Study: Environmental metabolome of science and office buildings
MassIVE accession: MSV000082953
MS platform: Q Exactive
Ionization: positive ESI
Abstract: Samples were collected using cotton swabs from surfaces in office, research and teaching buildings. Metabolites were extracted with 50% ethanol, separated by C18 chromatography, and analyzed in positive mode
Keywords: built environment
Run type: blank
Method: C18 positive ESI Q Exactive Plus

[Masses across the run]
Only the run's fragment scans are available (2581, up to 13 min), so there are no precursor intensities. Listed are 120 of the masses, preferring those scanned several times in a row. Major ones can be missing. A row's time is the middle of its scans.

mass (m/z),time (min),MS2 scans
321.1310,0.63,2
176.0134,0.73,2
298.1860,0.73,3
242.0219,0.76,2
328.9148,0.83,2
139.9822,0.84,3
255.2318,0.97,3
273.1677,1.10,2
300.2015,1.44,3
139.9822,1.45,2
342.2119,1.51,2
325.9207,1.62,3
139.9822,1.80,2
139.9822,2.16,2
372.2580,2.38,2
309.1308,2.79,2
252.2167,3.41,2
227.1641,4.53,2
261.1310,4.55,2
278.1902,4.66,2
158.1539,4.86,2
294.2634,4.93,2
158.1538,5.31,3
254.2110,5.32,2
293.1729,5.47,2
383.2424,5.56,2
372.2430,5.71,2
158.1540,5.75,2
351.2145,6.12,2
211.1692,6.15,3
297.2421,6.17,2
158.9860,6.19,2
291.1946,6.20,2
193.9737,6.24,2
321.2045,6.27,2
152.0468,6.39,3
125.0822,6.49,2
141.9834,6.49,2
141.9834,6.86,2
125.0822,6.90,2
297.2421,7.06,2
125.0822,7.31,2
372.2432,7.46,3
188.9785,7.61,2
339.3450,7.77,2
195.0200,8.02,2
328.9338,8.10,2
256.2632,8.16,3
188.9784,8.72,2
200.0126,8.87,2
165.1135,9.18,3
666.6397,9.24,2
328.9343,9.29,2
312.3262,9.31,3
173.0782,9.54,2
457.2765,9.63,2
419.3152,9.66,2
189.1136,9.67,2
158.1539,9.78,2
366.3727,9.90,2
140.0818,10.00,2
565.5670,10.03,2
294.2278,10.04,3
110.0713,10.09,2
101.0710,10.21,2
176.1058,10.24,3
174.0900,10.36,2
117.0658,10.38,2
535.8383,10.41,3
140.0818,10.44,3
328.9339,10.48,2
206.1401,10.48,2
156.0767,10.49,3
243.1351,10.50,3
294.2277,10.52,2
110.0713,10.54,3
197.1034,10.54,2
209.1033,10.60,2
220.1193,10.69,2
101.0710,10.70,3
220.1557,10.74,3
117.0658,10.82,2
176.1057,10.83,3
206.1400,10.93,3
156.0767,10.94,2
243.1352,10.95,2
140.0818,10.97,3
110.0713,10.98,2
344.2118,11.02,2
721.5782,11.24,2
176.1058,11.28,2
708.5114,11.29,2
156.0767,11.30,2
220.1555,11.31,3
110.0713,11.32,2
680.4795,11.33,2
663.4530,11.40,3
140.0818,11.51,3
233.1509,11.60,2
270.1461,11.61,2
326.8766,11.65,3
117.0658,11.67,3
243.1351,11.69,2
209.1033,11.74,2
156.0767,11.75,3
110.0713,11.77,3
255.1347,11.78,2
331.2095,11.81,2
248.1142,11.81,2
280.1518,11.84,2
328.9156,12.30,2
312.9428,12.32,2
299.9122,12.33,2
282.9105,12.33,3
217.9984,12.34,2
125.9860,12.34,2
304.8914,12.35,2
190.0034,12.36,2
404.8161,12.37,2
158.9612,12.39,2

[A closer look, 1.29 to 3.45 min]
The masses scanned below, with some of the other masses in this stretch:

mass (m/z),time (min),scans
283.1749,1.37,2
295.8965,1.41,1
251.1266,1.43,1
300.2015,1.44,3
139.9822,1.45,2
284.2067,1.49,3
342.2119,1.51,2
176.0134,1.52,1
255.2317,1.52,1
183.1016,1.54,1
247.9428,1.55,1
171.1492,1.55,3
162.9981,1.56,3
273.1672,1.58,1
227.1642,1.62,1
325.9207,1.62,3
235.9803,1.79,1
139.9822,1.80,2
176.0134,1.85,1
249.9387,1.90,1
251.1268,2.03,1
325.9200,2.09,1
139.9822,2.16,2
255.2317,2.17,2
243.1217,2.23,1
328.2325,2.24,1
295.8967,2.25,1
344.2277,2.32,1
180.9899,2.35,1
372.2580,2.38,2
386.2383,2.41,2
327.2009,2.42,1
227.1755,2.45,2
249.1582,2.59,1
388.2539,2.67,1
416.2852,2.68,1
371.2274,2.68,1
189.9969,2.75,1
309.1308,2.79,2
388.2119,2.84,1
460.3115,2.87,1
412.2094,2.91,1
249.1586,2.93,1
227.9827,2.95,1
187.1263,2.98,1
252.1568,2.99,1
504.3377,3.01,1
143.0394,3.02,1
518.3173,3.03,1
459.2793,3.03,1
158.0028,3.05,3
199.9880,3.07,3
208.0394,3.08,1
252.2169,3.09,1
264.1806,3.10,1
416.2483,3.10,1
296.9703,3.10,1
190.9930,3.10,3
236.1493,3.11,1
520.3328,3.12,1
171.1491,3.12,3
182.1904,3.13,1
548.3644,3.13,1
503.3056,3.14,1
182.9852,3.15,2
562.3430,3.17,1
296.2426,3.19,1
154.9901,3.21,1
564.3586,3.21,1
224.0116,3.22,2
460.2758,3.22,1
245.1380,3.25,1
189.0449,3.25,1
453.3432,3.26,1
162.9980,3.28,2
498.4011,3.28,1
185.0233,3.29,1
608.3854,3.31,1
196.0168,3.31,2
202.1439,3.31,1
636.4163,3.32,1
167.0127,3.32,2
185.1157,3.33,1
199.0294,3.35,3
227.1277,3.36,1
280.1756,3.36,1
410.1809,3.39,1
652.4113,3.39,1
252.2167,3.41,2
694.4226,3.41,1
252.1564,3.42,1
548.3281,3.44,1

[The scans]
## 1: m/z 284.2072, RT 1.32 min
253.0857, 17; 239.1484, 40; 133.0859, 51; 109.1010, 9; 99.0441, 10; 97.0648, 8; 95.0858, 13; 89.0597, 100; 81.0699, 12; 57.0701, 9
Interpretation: Ion C12H30NO6+, likely [M+NH4]+ of C12H26O6; structure open. Confidence 0.73.
Peaks: 57.0701: C4H9+; 81.0699: C6H9+; 89.0597: C4H9O2+; 95.0858: C7H11+; 97.0648: C6H9O+; 99.0441: C5H7O2+; 109.1010: C8H13+; 133.0859: C6H13O3+; 239.1484: C10H23O6+ (C2H7N lost)

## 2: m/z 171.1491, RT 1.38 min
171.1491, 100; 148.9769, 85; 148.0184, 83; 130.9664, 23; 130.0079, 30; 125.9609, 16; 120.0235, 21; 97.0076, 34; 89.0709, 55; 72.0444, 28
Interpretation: Composition C9H19N2O+; not identified further. A better scan would help confirm this. Much of the strong signal is not assigned to this ion.

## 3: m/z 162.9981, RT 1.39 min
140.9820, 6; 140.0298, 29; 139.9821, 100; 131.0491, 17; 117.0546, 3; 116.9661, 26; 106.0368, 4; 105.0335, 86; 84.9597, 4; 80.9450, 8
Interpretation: Likely inorganic or metal-containing ion. A better scan would help confirm this. Confidence 0.78.

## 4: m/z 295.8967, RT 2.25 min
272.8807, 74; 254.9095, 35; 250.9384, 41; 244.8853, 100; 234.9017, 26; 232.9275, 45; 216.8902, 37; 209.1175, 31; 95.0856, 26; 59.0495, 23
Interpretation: Likely inorganic or metal-containing ion. Confidence 0.80.

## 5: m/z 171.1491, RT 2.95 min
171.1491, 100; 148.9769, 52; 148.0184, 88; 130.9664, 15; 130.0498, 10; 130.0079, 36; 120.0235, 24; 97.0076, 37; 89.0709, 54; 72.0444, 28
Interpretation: Composition C9H19N2O+; not identified further. A better scan would help confirm this. Much of the strong signal is not assigned to this ion.

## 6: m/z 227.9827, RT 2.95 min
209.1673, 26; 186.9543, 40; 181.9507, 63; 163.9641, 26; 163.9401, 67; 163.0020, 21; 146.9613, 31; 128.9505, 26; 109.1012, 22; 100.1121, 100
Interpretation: Likely iron adduct ion: FeC6H8N2O4+. Confidence 0.87.

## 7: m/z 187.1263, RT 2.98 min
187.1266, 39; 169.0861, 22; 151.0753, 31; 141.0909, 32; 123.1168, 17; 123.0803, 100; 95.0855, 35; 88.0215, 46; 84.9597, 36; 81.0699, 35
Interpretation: Ion formula probably C9H19N2S+.

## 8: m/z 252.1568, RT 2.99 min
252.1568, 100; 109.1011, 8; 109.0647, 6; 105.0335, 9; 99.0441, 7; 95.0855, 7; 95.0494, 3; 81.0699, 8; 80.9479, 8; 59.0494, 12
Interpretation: Ion C12H23NNaO3+, likely [M+Na]+ of C12H23NO3; structure open. Another ion of the same compound would help confirm this. Confidence 0.84.
Peaks: 59.0494: C3H7O+; 81.0699: C6H9+; 95.0494: C6H7O+; 95.0855: C7H11+; 99.0441: C5H7O2+; 105.0335: C7H5O+; 109.0647: C7H9O+; 109.1011: C8H13+; 252.1568: precursor

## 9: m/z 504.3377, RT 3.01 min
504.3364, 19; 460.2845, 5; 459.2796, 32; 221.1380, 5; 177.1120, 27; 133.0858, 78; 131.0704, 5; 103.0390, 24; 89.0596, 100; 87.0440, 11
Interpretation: Tentatively CCOCCOCCOCCOCCOCCOCCOCCOCCOCCOCCO (C22H46O11, [M+NH4]+). Confidence 0.63. Likely class: Organooxygen compounds.
Peaks: 87.0440: C4H7O2+; 89.0596: C4H9O2+; 103.0390: C4H7O3+; 131.0704: C6H11O3+; 133.0858: C6H13O3+; 177.1120: C8H17O4+; 221.1380: C10H21O5+; 459.2796: C20H43O11+ (C2H7N lost); 504.3364: precursor
Candidates for C22H46O11 [M+NH4]+, with the chance of each: CCOCCOCCOCCOCCOCCOCCOCCOCCOCCOCCO 63%; OCCOCCOCCOCCOCCCCOCCOCCOCCOCCOCCO 3%; none of these 34%

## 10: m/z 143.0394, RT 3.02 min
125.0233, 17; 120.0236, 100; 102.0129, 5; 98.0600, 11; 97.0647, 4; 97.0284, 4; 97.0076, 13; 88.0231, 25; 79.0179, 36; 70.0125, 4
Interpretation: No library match. No formula scored well. Fragments with one fitting formula: 98.0600 C5H8NO+.

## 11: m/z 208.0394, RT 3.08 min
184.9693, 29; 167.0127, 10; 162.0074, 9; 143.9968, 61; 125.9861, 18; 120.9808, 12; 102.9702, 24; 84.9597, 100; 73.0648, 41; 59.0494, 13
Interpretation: Likely calcium adduct ion: CaC7H10N3O2+. Confidence 0.63.

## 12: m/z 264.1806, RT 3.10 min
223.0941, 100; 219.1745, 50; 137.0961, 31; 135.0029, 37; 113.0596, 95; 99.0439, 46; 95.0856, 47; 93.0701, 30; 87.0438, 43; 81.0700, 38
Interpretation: Composition C12H26NO5+; not identified further. Another ion of the same compound would help confirm this. Confidence 0.90.
Peaks: 81.0700: C6H9+; 87.0438: C4H7O2+; 93.0701: C7H9+; 95.0856: C7H11+; 99.0439: C5H7O2+; 113.0596: C6H9O2+; 137.0961: C9H13O+

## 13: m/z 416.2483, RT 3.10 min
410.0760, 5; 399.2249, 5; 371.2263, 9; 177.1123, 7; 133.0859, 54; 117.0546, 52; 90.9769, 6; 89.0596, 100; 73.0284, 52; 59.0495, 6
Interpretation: Ion C17H38NO10+, likely [M+NH4]+ of C17H34O10; structure open. Confidence 0.87. Likely class: Carboxylic acids and derivatives.
Peaks: 59.0495: C3H7O+; 73.0284: C3H5O2+; 89.0596: C4H9O2+; 117.0546: C5H9O3+; 133.0859: C6H13O3+; 177.1123: C8H17O4+; 371.2263: C16H35O9+ (CH3NO lost)
Candidates for C17H34O10 [M+NH4]+, with the chance of each: O=COCCOCCOCCOCCOCCOCCOCCOCCO (in silico) 21%; none of these 79%

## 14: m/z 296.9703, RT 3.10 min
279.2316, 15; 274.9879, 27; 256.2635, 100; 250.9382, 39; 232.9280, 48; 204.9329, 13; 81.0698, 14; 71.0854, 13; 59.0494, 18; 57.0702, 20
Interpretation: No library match. No formula scored well. Fragments with one fitting formula: 81.0698 C6H9+, 71.0854 C5H11+, 59.0494 C3H7O+, 57.0702 C4H9+.

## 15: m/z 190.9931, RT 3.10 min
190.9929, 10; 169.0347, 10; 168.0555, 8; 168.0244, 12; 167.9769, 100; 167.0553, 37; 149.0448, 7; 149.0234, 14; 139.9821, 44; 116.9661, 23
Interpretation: Likely inorganic or metal-containing ion. Confidence 0.80.

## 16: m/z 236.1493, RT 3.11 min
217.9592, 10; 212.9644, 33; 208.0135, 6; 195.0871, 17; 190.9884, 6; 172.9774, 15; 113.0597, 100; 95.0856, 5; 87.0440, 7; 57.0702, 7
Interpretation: Ion formula probably C10H22NO5+. This spectrum alone may not be enough to confirm it. Confidence 0.70.
Peaks: 57.0702: C4H9+; 87.0440: C4H7O2+; 95.0856: C7H11+; 113.0597: C6H9O2+
Candidates for C10H18O5 [M+NH4]+, with the chance of each: 2-[2-(2-hydroxyethoxy)ethoxy]ethyl 2-methylprop-2-enoate, C=C(C)C(=O)OCCOCCOCCO 8%; O=C(OCCOCCOCCO)C1CC1 (in silico) 3%; none of these 89%

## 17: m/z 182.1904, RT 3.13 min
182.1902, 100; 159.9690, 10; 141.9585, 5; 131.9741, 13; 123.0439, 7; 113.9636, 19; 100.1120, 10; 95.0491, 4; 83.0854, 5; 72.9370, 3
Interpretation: Ion formula probably C12H24N+.

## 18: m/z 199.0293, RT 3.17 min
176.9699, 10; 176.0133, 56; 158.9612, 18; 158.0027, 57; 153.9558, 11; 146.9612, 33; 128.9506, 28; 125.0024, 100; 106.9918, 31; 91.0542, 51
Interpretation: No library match. No formula scored well.

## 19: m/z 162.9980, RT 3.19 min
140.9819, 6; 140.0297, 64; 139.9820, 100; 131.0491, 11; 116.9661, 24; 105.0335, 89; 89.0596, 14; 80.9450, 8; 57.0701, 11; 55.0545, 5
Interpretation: Likely inorganic or metal-containing ion. A better scan would help confirm this. Confidence 0.78.

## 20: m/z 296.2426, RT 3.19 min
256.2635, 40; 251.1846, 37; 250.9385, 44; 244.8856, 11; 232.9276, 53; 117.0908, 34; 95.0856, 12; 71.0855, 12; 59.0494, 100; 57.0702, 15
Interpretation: Ion C14H34NO5+, likely [M+NH4]+ of C14H30O5; structure open. Confidence 0.83.
Peaks: 57.0702: C4H9+; 59.0494: C3H7O+; 71.0855: C5H11+; 95.0856: C7H11+; 117.0908: C6H13O2+; 251.1846: C12H27O5+ (C2H7N lost)
Candidates for C14H30O5 [M+NH4]+, with the chance of each: 2-[2-[2-(2-ethoxypropoxy)propoxy]propoxy]propan-1-ol, CCOC(C)COC(C)COC(C)COC(C)CO 11%; CCOCC(C)OCC(C)OCC(C)OCC(C)O 10%; none of these 79%

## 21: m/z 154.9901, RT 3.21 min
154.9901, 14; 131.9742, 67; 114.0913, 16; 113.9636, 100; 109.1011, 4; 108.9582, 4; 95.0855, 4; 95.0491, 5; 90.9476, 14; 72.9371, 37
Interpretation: Likely inorganic or metal-containing ion. Confidence 0.80.

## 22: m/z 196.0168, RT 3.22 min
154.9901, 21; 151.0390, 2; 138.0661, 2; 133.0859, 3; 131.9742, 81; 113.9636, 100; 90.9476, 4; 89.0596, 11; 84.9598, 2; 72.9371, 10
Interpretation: Likely inorganic or metal-containing ion. Confidence 0.80.

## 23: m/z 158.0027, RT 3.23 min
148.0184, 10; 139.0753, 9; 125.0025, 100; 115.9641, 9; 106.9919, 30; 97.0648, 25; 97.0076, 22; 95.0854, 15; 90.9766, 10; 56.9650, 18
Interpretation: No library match. No formula scored well.

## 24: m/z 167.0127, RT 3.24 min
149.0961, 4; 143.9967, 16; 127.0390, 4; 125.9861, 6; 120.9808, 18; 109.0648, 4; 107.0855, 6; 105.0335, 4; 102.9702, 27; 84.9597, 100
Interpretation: Likely inorganic or metal-containing ion. Confidence 0.80.

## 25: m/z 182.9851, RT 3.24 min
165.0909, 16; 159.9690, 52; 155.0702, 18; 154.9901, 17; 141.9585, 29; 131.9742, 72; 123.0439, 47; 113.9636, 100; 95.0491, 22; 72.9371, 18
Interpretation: Likely iron adduct ion: FeC5H7N2O2+. Confidence 0.88.

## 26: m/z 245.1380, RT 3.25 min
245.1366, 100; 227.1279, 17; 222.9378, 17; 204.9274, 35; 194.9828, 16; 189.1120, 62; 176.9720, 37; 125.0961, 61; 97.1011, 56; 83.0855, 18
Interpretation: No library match. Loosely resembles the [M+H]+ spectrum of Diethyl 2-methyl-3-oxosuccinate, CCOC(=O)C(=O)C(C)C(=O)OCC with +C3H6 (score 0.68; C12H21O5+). Candidate ion formulas, none certain: C12H21O5+ 0.82. The first would be C12H20O5 as [M+H]+. Assuming C12H21O5+: fragment formulas: 227.1279 C12H19O4+, 189.1120 C9H17O4+, 125.0961 C8H13O+, 97.1011 C7H13+, 83.0855 C6H11+. Losses from the precursor: H2O to 227.1279, C6H10O5 to 83.0855.

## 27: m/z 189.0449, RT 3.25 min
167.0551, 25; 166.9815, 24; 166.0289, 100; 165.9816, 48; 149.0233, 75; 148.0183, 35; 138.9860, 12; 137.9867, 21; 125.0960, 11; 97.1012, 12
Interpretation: Likely iron adduct ion: FeC6H15NO2+. Confidence 0.90.

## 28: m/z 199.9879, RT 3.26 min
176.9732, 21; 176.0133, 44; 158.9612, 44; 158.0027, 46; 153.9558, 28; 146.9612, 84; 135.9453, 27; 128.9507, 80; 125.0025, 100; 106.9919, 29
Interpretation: Likely iron adduct ion: FeC5H8N2O3+. Confidence 0.95.

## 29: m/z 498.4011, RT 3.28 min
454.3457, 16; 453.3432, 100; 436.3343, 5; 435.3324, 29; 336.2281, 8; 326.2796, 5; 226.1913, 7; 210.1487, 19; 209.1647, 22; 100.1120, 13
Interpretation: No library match. No formula scored well. Losses from the precursor: C2H7N to 453.3432. Fragments with one fitting formula: 100.1120 C6H14N+.

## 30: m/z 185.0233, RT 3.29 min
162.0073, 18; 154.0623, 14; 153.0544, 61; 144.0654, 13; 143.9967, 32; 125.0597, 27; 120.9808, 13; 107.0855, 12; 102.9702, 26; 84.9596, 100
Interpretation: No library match. No formula scored well.

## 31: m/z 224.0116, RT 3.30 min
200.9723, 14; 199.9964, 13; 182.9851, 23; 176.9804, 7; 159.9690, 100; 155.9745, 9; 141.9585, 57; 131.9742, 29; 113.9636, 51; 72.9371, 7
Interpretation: Likely inorganic or metal-containing ion. Confidence 0.80.

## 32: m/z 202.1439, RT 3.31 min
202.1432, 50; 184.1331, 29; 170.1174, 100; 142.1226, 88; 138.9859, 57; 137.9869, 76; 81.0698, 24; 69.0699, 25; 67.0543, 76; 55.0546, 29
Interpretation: Ion C10H20NO3+, likely [M+H]+ of C10H19NO3; structure open. Confidence 0.85.
Peaks: 55.0546: C4H7+; 67.0543: C5H7+; 69.0699: C5H9+; 81.0698: C6H9+; 142.1226: C8H16NO+ (C2H4O2 lost); 170.1174: C9H16NO2+ (CH4O lost); 184.1331: C10H18NO2+ (H2O lost); 202.1432: precursor

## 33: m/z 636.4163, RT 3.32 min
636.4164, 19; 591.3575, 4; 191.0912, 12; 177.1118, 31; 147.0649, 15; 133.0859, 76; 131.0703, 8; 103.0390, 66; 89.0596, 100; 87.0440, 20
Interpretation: Ion C28H62NO14+, likely [M+NH4]+ of C28H58O14; structure open. Confidence 0.90. Likely class: Organooxygen compounds.
Peaks: 87.0440: C4H7O2+; 89.0596: C4H9O2+; 103.0390: C4H7O3+; 131.0703: C6H11O3+; 133.0859: C6H13O3+; 147.0649: C6H11O4+; 177.1118: C8H17O4+; 191.0912: C8H15O5+; 591.3575: C26H55O14+ (C2H7N lost); 636.4164: precursor
Candidates for C28H58O14 [M+NH4]+, with the chance of each: CCOCCOCCOCCOCCOCCOCCOCCOCCOCCOCCOCCOCCOCCO 19%; OCCOCCOCCOCCOCCOCCOCCCCOCCOCCOCCOCCOCCOCCO (in silico) 13%; none of these 68%

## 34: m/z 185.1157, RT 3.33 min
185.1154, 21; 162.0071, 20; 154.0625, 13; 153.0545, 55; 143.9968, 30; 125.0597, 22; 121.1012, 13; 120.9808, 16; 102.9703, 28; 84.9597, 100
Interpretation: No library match. No formula scored well. Fragments with one fitting formula: 125.0597 C7H9O2+, 121.1012 C9H13+.

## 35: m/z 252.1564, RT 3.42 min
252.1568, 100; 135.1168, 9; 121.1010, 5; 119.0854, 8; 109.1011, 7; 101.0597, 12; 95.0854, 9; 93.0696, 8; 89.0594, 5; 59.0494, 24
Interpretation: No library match. No formula scored well. Fragments with one fitting formula: 109.1011 C8H13+, 101.0597 C5H9O2+, 95.0854 C7H11+, 89.0594 C4H9O2+, 59.0494 C3H7O+. Possible markers: 89.0594 (polyethylene glycol unit).

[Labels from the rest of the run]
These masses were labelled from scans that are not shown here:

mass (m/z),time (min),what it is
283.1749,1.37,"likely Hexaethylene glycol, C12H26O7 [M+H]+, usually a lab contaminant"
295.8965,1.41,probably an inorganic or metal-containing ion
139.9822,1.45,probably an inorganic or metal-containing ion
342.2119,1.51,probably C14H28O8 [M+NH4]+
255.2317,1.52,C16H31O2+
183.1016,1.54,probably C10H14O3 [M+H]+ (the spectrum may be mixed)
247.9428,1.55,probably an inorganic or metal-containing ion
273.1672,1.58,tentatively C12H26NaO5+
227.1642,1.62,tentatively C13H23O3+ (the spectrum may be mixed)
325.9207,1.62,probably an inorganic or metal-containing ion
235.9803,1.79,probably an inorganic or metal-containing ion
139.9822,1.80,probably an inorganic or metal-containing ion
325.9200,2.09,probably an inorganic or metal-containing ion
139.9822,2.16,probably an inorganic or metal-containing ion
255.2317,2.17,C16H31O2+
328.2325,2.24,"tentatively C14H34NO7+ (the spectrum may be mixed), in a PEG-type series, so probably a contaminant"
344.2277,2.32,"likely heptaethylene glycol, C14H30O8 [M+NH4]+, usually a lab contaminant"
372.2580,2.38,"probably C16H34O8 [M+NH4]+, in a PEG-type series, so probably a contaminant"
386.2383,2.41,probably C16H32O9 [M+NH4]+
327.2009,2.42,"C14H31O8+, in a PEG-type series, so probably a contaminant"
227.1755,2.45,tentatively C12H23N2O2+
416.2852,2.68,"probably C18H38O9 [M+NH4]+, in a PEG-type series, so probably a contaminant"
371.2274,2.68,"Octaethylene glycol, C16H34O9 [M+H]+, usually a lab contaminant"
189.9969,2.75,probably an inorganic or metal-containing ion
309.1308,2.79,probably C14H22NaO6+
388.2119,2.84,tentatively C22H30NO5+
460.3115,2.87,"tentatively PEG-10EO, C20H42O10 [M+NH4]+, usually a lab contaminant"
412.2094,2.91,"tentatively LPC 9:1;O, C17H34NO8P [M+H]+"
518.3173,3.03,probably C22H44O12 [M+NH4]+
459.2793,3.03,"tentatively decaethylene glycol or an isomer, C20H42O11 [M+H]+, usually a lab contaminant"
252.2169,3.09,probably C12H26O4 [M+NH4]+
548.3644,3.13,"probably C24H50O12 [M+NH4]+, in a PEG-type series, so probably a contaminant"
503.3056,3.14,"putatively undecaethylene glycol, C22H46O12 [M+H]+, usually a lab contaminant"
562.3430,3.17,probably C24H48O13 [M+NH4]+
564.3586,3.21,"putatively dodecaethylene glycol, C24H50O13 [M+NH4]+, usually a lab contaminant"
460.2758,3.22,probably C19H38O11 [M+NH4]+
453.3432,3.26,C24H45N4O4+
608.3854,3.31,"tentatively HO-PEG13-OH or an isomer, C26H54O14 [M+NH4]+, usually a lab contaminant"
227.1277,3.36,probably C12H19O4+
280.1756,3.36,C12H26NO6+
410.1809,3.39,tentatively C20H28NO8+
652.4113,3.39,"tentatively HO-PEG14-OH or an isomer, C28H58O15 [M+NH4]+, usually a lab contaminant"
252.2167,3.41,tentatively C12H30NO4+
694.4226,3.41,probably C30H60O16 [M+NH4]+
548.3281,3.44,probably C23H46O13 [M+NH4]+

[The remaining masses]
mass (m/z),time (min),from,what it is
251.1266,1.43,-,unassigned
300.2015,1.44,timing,"probably [M+NH4]+ of the molecule that gives 283.1749 (likely Hexaethylene glycol), usually a lab contaminant"
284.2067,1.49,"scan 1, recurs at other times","probably C12H26O6 [M+NH4]+ (perhaps background, or a peak's tail)"
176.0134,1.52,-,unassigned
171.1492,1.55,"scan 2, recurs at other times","probably C9H19N2O+ (the spectrum may be mixed) (perhaps background, or a peak's tail)"
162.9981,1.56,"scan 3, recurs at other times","probably an inorganic or metal-containing ion (perhaps background, or a peak's tail)"
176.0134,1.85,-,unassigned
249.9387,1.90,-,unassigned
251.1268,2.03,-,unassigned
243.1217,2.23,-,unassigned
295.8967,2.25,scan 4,probably an inorganic or metal-containing ion
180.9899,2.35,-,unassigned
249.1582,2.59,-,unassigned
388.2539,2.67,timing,"probably [M+NH4]+ of the molecule that gives 371.2274 (Octaethylene glycol), usually a lab contaminant"
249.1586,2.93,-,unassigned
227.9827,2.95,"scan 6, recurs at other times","probably an iron adduct ion (perhaps background, or a peak's tail)"
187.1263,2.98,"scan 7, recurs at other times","tentatively C9H19N2S+ (perhaps background, or a peak's tail)"
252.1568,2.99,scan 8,probably C12H23NO3 [M+Na]+
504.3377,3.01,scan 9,"tentatively CCOCCOCCOCCOCCOCCOCCOCCOCCOCCOCCO, C22H46O11 [M+NH4]+, usually a lab contaminant"
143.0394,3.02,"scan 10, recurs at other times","unassigned (perhaps background, or a peak's tail)"
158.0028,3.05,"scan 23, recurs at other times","unassigned (perhaps background, or a peak's tail)"
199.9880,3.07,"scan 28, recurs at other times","probably an iron adduct ion (perhaps background, or a peak's tail)"
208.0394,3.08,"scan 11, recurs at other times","probably a calcium adduct ion (perhaps background, or a peak's tail)"
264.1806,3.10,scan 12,probably C12H26NO5+
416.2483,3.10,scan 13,probably C17H34O10 [M+NH4]+
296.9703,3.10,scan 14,unassigned
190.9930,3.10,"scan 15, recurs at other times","probably an inorganic or metal-containing ion (perhaps background, or a peak's tail)"
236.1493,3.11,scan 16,tentatively C10H22NO5+
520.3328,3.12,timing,"probably [M+NH4]+ of the molecule that gives 503.3056 (putatively undecaethylene glycol), usually a lab contaminant"
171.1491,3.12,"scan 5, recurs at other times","probably C9H19N2O+ (the spectrum may be mixed) (perhaps background, or a peak's tail)"
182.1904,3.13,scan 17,tentatively C12H24N+
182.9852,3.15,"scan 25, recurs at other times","probably an iron adduct ion (perhaps background, or a peak's tail)"
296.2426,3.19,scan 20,probably C14H30O5 [M+NH4]+
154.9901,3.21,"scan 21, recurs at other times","probably an inorganic or metal-containing ion (perhaps background, or a peak's tail)"
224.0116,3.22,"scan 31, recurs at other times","probably an inorganic or metal-containing ion (perhaps background, or a peak's tail)"
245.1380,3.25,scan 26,unassigned
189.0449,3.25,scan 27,probably an iron adduct ion
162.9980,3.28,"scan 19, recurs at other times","probably an inorganic or metal-containing ion (perhaps background, or a peak's tail)"
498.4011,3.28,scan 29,unassigned
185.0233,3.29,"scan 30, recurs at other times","unassigned (perhaps background, or a peak's tail)"
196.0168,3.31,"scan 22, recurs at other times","probably an inorganic or metal-containing ion (perhaps background, or a peak's tail)"
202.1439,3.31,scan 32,probably C10H19NO3 [M+H]+
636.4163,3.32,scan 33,"probably C28H58O14 [M+NH4]+, in a PEG-type series, so probably a contaminant"
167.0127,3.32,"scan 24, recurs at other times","probably an inorganic or metal-containing ion (perhaps background, or a peak's tail)"
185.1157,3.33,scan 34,unassigned
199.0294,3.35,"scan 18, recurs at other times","unassigned (perhaps background, or a peak's tail)"
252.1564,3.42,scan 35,unassigned

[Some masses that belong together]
- At 1.37 min, 2 masses probably come from one molecule, likely Hexaethylene glycol (C12H26O7), usually a lab contaminant: 283.1749 [M+H]+ and 300.2015 [M+NH4]+.
- At 2.68 min, 2 masses probably come from one molecule, Octaethylene glycol (C16H34O9), usually a lab contaminant: 371.2274 [M+H]+ and 388.2539 [M+NH4]+.
- At 3.14 min, 2 masses probably come from one molecule, putatively undecaethylene glycol (C22H46O12), usually a lab contaminant: 503.3056 [M+H]+ and 520.3328 [M+NH4]+.